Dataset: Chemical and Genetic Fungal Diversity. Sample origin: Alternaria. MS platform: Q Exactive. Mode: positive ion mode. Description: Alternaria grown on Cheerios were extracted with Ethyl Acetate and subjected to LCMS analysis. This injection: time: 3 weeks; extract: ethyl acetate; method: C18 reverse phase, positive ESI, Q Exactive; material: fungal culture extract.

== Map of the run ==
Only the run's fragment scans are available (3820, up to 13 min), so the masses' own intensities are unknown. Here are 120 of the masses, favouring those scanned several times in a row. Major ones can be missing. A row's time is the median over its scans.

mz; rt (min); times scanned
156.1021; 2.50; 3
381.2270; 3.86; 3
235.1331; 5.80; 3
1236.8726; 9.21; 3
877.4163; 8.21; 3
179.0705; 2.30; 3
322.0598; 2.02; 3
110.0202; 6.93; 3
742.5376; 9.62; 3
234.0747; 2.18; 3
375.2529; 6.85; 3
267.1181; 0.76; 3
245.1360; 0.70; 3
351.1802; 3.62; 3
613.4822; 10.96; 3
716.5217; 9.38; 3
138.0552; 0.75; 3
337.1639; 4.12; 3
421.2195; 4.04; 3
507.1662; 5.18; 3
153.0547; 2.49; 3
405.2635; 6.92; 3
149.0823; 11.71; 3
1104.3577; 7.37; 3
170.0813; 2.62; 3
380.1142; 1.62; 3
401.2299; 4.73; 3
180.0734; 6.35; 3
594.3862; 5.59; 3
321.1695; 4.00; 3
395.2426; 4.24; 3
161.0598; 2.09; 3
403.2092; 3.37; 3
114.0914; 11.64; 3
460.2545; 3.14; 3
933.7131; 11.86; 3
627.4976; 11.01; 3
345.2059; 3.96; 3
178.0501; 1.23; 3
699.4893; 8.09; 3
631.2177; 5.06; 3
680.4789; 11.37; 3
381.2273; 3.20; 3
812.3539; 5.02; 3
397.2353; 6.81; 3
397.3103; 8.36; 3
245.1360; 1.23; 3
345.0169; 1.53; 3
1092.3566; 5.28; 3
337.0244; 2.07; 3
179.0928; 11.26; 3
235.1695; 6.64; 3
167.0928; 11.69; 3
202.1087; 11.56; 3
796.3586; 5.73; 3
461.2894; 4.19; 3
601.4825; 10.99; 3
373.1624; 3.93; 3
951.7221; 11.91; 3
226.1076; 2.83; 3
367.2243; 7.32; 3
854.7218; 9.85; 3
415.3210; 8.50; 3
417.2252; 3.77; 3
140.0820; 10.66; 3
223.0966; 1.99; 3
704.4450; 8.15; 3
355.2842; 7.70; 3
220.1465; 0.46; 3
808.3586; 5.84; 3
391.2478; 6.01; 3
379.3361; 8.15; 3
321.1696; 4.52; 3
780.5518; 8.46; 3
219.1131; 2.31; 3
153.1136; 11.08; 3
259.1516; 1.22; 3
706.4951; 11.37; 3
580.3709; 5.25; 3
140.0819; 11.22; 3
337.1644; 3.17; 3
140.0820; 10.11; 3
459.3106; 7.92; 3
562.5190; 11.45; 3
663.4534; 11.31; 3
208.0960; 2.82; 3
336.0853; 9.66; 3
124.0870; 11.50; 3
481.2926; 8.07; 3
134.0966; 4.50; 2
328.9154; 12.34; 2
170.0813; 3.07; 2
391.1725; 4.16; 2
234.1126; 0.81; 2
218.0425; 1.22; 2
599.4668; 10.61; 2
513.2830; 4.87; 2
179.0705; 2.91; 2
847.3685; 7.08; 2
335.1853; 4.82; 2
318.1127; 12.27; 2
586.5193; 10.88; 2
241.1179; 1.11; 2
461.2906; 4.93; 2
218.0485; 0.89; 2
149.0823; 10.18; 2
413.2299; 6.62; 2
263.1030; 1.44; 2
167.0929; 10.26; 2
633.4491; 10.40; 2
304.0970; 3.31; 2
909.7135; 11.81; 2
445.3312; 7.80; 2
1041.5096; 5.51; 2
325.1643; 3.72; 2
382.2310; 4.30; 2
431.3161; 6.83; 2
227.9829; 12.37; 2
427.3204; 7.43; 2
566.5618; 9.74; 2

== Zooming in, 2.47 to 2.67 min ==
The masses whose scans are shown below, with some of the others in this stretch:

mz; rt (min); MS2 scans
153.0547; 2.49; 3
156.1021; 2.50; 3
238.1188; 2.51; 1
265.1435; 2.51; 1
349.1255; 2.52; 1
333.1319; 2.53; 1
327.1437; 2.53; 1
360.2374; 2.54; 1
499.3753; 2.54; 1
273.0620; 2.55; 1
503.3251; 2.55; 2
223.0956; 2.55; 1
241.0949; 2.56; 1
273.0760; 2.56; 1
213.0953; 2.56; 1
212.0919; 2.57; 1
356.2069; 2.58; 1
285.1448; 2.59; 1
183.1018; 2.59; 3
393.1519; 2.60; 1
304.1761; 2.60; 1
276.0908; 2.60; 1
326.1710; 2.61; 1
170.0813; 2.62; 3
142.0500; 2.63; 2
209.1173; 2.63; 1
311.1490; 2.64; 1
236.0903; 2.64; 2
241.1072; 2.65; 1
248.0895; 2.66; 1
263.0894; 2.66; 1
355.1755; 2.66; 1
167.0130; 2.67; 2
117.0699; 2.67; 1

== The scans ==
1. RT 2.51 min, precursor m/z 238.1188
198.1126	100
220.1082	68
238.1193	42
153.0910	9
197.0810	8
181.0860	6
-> Best ion formula, uncertain: C11H16N3O3+. A better scan would help confirm this. (p = 0.76).
Peak formulas, by exact mass: m/z 238.1193 C11H16N3O3+ (precursor); m/z 220.1082 C11H14N3O2+ (H2O lost); m/z 198.1126 C10H16NO3+ (CN2 lost); m/z 181.0860 C10H13O3+ (CH3N3 lost); m/z 153.0910 C9H13O2+ (C2H3N3O lost)

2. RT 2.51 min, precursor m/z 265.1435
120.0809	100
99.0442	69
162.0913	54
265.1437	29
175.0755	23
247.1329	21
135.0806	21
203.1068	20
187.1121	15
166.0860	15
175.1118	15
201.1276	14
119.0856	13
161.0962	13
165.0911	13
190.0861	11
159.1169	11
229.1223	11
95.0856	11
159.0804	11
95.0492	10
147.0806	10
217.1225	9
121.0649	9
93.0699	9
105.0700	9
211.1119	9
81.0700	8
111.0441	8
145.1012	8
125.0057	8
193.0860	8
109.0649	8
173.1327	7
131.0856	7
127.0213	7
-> Losses from the precursor: H2O to 247.1329, 2 H2O to 229.1223, CH2O2 + H2O to 201.1276, C6H10O4 to 119.0856. Fragments with one fitting formula: 173.1327 C13H17+, 159.1169 C12H15+, 145.1012 C11H13+, 135.0806 C9H11O+, 131.0856 C10H11+, 121.0649 C8H9O+, 120.0809 C8H10N+, 119.0856 C9H11+, 111.0441 C6H7O2+, 109.0649 C7H9O+, 105.0700 C8H9+, 99.0442 C5H7O2+, 95.0856 C7H11+, 95.0492 C6H7O+, 93.0699 C7H9+, 81.0700 C6H9+. Possible markers: 120.0809 (phenylalanine immonium). Formula: undetermined. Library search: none.

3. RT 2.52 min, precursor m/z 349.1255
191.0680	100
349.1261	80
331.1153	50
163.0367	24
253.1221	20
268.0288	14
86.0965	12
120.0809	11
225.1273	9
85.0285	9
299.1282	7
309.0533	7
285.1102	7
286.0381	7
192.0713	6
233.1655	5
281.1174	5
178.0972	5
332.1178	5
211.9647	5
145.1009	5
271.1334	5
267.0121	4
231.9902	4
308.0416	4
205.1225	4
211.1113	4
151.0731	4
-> Losses from the precursor: H2O to 331.1153. Fragments with one fitting formula: 120.0809 C8H10N+, 86.0965 C5H12N+, 85.0285 C4H5O2+. Formula: undetermined. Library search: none.

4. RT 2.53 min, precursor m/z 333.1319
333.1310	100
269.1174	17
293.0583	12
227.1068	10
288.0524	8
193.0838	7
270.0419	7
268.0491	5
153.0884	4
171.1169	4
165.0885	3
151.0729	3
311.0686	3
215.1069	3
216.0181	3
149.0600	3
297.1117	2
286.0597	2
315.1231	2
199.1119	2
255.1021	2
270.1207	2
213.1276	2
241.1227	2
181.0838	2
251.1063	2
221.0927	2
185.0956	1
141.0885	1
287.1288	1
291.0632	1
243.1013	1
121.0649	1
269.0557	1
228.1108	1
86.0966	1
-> Losses from the precursor: 2 H2O to 297.1117. Fragments with one fitting formula: 171.1169 C13H15+, 121.0649 C8H9O+, 86.0966 C5H12N+. Formula: undetermined. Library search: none.

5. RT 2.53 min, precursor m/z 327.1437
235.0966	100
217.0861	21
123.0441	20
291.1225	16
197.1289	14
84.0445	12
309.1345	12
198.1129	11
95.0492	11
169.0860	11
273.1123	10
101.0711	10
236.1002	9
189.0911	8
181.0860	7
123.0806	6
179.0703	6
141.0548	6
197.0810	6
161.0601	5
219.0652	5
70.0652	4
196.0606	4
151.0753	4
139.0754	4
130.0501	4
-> Best ion formula, uncertain: C16H23O7+. This ion alone may not settle the call. (p = 0.52).
Peak formulas, by exact mass: m/z 309.1345 C16H21O6+ (H2O lost); m/z 291.1225 C16H19O5+ (2 H2O lost); m/z 273.1123 C16H17O4+ (3 H2O lost); m/z 235.0966 C13H15O4+ (C3H8O3 lost); m/z 217.0861 C13H13O3+; m/z 197.0810 C10H13O4+; m/z 189.0911 C12H13O2+; m/z 181.0860 C10H13O3+; m/z 179.0703 C10H11O3+; m/z 169.0860 C9H13O3+; m/z 161.0601 C10H9O2+; m/z 151.0753 C9H11O2+; m/z 141.0548 C7H9O3+; m/z 139.0754 C8H11O2+; m/z 123.0806 C8H11O+; m/z 123.0441 C7H7O2+; m/z 95.0492 C6H7O+

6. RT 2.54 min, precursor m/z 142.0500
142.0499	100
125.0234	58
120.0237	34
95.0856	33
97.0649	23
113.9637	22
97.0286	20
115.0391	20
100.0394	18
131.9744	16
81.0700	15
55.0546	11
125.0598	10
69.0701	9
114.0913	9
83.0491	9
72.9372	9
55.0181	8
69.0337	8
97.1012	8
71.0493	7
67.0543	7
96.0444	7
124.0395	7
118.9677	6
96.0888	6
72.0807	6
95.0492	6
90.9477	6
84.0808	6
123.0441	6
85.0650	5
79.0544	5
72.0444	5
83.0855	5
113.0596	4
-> The ion is C6H8NO3+. A better scan would help confirm this.

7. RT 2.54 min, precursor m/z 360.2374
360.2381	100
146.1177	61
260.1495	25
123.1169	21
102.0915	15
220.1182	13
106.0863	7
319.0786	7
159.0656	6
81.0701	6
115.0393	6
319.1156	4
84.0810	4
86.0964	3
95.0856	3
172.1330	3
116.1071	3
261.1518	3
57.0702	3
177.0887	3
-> Likely formula C18H33NO6 ([M+H]+, ion C18H34NO6+). (p = 0.96). Likely class: Fatty Acyls.
Chance of each structure for C18H33NO6 [M+H]+: 13% COC(=O)CCC(=O)OCCOCCN1C(C)(C)CC(O)CC1(C)C (in silico); 7% COC(=O)CCC(=O)OC1CC(C)(C)N(OCC(C)(C)O)C(C)(C)C1; 80% other
Peak formulas, by exact mass: m/z 360.2381 C18H34NO6+ (precursor); m/z 260.1495 C12H22NO5+; m/z 220.1182 C9H18NO5+; m/z 172.1330 C9H18NO2+; m/z 159.0656 C7H11O4+; m/z 146.1177 C7H16NO2+; m/z 123.1169 C9H15+; m/z 116.1071 C6H14NO+; m/z 115.0393 C5H7O3+; m/z 106.0863 C4H12NO2+; m/z 102.0915 C5H12NO+; m/z 95.0856 C7H11+; m/z 86.0964 C5H12N+; m/z 84.0810 C5H10N+; m/z 81.0701 C6H9+; m/z 57.0702 C4H9+

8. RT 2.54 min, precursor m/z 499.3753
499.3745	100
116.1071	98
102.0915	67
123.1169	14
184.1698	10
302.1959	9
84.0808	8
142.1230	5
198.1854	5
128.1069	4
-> Likely formula C27H50N2O6 ([M+H]+, ion C27H51N2O6+). (p = 0.97).
Peak formulas, by exact mass: m/z 499.3745 C27H51N2O6+ (precursor); m/z 302.1959 C15H28NO5+; m/z 198.1854 C12H24NO+; m/z 184.1698 C11H22NO+; m/z 142.1230 C8H16NO+; m/z 128.1069 C7H14NO+; m/z 123.1169 C9H15+; m/z 116.1071 C6H14NO+; m/z 102.0915 C5H12NO+; m/z 84.0808 C5H10N+

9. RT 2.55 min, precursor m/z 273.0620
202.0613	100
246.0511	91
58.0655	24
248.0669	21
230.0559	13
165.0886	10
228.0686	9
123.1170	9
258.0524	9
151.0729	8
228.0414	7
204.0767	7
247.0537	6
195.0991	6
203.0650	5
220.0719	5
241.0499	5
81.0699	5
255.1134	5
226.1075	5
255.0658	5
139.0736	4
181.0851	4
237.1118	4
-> Likely formula C12H8N4O4 ([M+H]+, ion C12H9N4O4+). (p = 0.78).
Peak formulas, by exact mass: m/z 246.0511 C11H8N3O4+ (HCN lost); m/z 230.0559 C11H8N3O3+ (HNCO lost); m/z 228.0414 C11H6N3O3+ (CH3NO lost); m/z 202.0613 C10H8N3O2+ (C2HNO2 lost)

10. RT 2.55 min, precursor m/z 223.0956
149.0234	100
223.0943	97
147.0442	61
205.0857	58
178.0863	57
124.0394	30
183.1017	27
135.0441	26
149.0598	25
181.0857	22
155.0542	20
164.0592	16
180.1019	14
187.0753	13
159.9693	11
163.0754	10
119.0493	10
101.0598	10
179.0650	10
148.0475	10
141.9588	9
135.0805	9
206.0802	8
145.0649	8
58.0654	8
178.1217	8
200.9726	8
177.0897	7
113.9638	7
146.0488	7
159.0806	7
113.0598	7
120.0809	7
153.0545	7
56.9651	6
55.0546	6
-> Losses from the precursor: H2O to 205.0857, 2 H2O to 187.0753, C2H2O to 181.0857, C2H4O2 to 163.0754. Fragments with one fitting formula: 153.0545 C8H9O3+, 135.0805 C9H11O+, 120.0809 C8H10N+, 113.0598 C6H9O2+, 101.0598 C5H9O2+, 58.0654 C3H8N+, 55.0546 C4H7+. Tentative formulas, best first: C7H16ClN4O2+ 0.11. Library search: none.

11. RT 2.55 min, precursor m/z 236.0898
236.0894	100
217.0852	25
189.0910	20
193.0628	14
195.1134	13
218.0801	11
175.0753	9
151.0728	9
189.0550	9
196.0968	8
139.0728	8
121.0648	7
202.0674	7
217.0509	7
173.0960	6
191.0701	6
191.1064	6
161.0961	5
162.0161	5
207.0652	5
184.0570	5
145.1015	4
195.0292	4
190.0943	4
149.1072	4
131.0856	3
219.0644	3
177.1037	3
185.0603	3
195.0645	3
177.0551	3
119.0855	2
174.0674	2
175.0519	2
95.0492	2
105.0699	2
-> The ion is C10H15NNaO4+. This ion alone may not settle the call.

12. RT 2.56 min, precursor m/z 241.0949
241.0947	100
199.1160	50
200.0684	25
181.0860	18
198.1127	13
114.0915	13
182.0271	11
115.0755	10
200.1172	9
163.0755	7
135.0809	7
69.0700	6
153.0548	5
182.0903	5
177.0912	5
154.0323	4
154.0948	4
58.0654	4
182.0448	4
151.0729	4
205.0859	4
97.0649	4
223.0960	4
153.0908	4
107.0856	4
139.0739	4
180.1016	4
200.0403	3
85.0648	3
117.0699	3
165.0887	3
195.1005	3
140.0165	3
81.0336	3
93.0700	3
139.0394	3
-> Likely formula C12H14N2O2 ([M+Na]+, ion C12H14N2NaO2+). (p = 0.79). Likely class: Indoles and derivatives. This ion alone may not settle the call.
Peak formulas, by exact mass: m/z 241.0947 C12H14N2NaO2+ (precursor); m/z 200.0684 C10H11NNaO2+ (C2H3N lost); m/z 181.0860 C11H12NNa+•; m/z 177.0912 C11H13O2+ (CHN2Na lost); m/z 163.0755 C10H11O2+ (C2H3N2Na lost); m/z 153.0908 C9H13O2+ (C3HN2Na lost); m/z 153.0548 C9H8NNa+•; m/z 135.0809 C9H11O+; m/z 117.0699 C9H9+; m/z 115.0755 C6H11O2+; m/z 114.0915 C6H12NO+; m/z 107.0856 C8H11+; m/z 97.0649 C6H9O+; m/z 93.0700 C7H9+; m/z 85.0648 C5H9O+; m/z 81.0336 C5H5O+; m/z 69.0700 C5H9+; m/z 58.0654 C3H8N+

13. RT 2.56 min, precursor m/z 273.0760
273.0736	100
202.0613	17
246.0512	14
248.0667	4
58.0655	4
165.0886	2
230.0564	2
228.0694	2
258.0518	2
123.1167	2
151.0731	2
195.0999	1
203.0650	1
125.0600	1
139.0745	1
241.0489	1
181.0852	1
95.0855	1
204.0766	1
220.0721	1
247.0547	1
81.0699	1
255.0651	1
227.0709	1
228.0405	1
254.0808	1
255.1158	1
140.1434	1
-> Fragments with one fitting formula: 125.0600 C7H9O2+, 58.0655 C3H8N+. Formula: undetermined. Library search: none.

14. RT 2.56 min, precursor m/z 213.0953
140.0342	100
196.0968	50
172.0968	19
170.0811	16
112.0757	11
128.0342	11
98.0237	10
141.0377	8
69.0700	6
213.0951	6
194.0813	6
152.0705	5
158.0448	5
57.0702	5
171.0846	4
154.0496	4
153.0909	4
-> Best ion formula, uncertain: C10H14NO4+. The selected precursor is its M+1 isotope peak. (p = 0.90)

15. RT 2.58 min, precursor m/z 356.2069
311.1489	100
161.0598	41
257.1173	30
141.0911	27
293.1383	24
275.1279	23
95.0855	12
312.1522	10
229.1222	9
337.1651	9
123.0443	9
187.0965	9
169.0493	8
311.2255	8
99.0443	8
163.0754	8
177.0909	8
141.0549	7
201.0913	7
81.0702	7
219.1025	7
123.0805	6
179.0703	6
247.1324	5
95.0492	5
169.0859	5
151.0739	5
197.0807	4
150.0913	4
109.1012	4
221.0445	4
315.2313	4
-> Likely formula C18H26O6 ([M+NH4]+, ion C18H30NO6+). (p = 0.92).
Peak formulas, by exact mass: m/z 311.1489 C16H23O6+ (C2H7N lost); m/z 293.1383 C16H21O5+; m/z 275.1279 C16H19O4+; m/z 257.1173 C16H17O3+; m/z 247.1324 C15H19O3+; m/z 229.1222 C15H17O2+; m/z 197.0807 C10H13O4+; m/z 187.0965 C9H15O4+; m/z 179.0703 C10H11O3+; m/z 177.0909 C11H13O2+; m/z 169.0859 C9H13O3+; m/z 169.0493 C8H9O4+; m/z 163.0754 C10H11O2+; m/z 161.0598 C10H9O2+; m/z 150.0913 C9H12NO+; m/z 141.0911 C8H13O2+; m/z 141.0549 C7H9O3+; m/z 123.0805 C8H11O+; m/z 123.0443 C7H7O2+; m/z 109.1012 C8H13+; m/z 99.0443 C5H7O2+; m/z 95.0855 C7H11+; m/z 95.0492 C6H7O+; m/z 81.0702 C6H9+

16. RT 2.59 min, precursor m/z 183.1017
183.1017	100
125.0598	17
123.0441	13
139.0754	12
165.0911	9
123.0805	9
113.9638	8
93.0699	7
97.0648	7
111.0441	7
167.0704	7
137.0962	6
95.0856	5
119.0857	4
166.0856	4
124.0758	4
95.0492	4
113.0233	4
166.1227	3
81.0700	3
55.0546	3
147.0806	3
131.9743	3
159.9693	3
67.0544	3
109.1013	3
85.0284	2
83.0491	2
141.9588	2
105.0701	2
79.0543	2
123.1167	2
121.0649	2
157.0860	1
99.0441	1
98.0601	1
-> The ion is C10H15O3+. (p = 1.00).
Peak formulas, by exact mass: m/z 183.1017 C10H15O3+ (precursor); m/z 167.0704 C9H11O3+ (CH4 lost); m/z 165.0911 C10H13O2+ (H2O lost); m/z 157.0860 C8H13O3+ (C2H2 lost); m/z 147.0806 C10H11O+ (2 H2O lost); m/z 139.0754 C8H11O2+ (C2H4O lost); m/z 137.0962 C9H13O+ (CH2O2 lost); m/z 125.0598 C7H9O2+ (C3H6O lost); m/z 123.0805 C8H11O+ (C2H4O2 lost); m/z 123.0441 C7H7O2+ (C3H8O lost); m/z 121.0649 C8H9O+ (C2H6O2 lost); m/z 119.0857 C9H11+ (CH2O2 + H2O lost); m/z 113.0233 C5H5O3+ (C5H10 lost); m/z 111.0441 C6H7O2+ (C4H8O lost); m/z 109.1013 C8H13+ (C2H2O3 lost); m/z 105.0701 C8H9+ (C2H6O3 lost); m/z 99.0441 C5H7O2+ (C5H8O lost); m/z 97.0648 C6H9O+ (C4H6O2 lost); m/z 95.0856 C7H11+ (C3H4O3 lost); m/z 95.0492 C6H7O+ (C4H8O2 lost); m/z 93.0699 C7H9+ (C3H6O3 lost); m/z 85.0284 C4H5O2+ (C6H10O lost); m/z 83.0491 C5H7O+; m/z 81.0700 C6H9+; m/z 79.0543 C6H7+; m/z 67.0544 C5H7+; m/z 55.0546 C4H7+

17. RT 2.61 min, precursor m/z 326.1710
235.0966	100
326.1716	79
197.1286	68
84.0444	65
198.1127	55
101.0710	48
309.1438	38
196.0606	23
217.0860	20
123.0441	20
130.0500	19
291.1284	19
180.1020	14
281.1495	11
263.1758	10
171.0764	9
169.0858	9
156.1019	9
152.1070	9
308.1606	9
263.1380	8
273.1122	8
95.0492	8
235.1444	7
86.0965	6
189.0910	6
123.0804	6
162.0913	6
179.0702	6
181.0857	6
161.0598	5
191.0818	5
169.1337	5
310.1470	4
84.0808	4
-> The ion is C15H24N3O5+. (p = 0.97). Likely class: Carboxylic acids and derivatives.
Peak formulas, by exact mass: m/z 326.1716 C15H24N3O5+ (precursor); m/z 309.1438 C15H21N2O5+ (NH3 lost); m/z 308.1606 C15H22N3O4+ (H2O lost); m/z 281.1495 C14H21N2O4+ (CH3NO lost); m/z 235.1444 C13H19N2O2+ (C2H5NO3 lost); m/z 235.0966 C13H15O4+ (C2H9N3O lost); m/z 217.0860 C13H13O3+; m/z 198.1127 C10H16NO3+; m/z 197.1286 C10H17N2O2+; m/z 196.0606 C9H10NO4+; m/z 191.0818 C10H11N2O2+; m/z 189.0910 C12H13O2+; m/z 181.0857 C10H13O3+; m/z 180.1020 C10H14NO2+; m/z 179.0702 C10H11O3+; m/z 171.0764 C7H11N2O3+; m/z 169.1337 C9H17N2O+; m/z 169.0858 C9H13O3+; m/z 162.0913 C10H12NO+; m/z 161.0598 C10H9O2+; m/z 156.1019 C8H14NO2+; m/z 152.1070 C9H14NO+; m/z 130.0500 C5H8NO3+; m/z 123.0804 C8H11O+; m/z 123.0441 C7H7O2+; m/z 101.0710 C4H9N2O+; m/z 95.0492 C6H7O+; m/z 86.0965 C5H12N+; m/z 84.0808 C5H10N+; m/z 84.0444 C4H6NO+

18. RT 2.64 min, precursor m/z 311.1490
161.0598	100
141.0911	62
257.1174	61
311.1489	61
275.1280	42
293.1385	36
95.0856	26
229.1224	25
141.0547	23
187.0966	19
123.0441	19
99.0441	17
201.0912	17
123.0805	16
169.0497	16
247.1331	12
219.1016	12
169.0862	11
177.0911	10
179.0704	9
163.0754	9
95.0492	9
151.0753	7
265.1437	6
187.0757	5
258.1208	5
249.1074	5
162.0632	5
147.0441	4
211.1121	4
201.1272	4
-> The ion is C16H23O6+. (p = 1.00).
Peak formulas, by exact mass: m/z 311.1489 C16H23O6+ (precursor); m/z 293.1385 C16H21O5+ (H2O lost); m/z 275.1280 C16H19O4+ (2 H2O lost); m/z 265.1437 C15H21O4+ (CH2O2 lost); m/z 257.1174 C16H17O3+ (3 H2O lost); m/z 247.1331 C15H19O3+ (CH2O2 + H2O lost); m/z 229.1224 C15H17O2+; m/z 219.1016 C13H15O3+ (C3H8O3 lost); m/z 211.1121 C15H15O+; m/z 201.1272 C14H17O+; m/z 201.0912 C13H13O2+; m/z 187.0966 C9H15O4+; m/z 179.0704 C10H11O3+; m/z 177.0911 C11H13O2+; m/z 169.0862 C9H13O3+; m/z 169.0497 C8H9O4+; m/z 163.0754 C10H11O2+; m/z 161.0598 C10H9O2+; m/z 151.0753 C9H11O2+; m/z 147.0441 C9H7O2+; m/z 141.0911 C8H13O2+; m/z 141.0547 C7H9O3+; m/z 123.0805 C8H11O+; m/z 123.0441 C7H7O2+; m/z 99.0441 C5H7O2+; m/z 95.0856 C7H11+; m/z 95.0492 C6H7O+

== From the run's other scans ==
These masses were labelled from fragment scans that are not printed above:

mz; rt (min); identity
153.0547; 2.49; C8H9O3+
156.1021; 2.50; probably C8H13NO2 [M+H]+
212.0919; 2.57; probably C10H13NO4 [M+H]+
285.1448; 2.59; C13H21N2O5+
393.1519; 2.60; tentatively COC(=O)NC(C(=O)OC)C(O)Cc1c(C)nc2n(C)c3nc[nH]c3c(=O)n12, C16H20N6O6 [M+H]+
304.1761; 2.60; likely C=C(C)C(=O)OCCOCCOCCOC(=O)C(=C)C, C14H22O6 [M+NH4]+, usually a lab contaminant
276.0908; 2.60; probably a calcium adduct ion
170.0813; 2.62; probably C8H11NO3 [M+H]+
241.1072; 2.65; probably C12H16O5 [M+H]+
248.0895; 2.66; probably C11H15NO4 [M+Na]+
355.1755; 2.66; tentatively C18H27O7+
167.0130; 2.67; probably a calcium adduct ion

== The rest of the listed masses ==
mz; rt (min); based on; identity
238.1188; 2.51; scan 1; tentatively C11H16N3O3+
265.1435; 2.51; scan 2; unknown
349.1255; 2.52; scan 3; unknown
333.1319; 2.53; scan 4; unknown
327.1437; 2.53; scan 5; tentatively C16H23O7+
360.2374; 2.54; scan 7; probably C18H33NO6 [M+H]+
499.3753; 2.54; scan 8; probably C27H50N2O6 [M+H]+
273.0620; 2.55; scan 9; probably C12H8N4O4 [M+H]+
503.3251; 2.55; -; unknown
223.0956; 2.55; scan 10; unknown
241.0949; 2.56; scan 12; probably C12H14N2O2 [M+Na]+
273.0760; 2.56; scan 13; unknown
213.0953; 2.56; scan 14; perhaps an isotope peak of C10H14NO4+
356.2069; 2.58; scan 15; probably C18H26O6 [M+NH4]+
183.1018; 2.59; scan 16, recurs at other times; C10H15O3+ (perhaps background, or a peak's tail)
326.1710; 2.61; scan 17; C15H24N3O5+
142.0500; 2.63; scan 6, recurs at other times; probably C6H8NO3+ (perhaps background, or a peak's tail)
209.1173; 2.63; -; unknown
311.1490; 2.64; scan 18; C16H23O6+
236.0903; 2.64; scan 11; probably C10H15NNaO4+
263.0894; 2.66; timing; probably [M+Na]+ of the molecule that gives 241.1072 (C12H16O5)
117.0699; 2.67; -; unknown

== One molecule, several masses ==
- At 2.65 min, 2 masses probably come from one molecule, C12H16O5: 241.1072 [M+H]+ and 263.0894 [M+Na]+.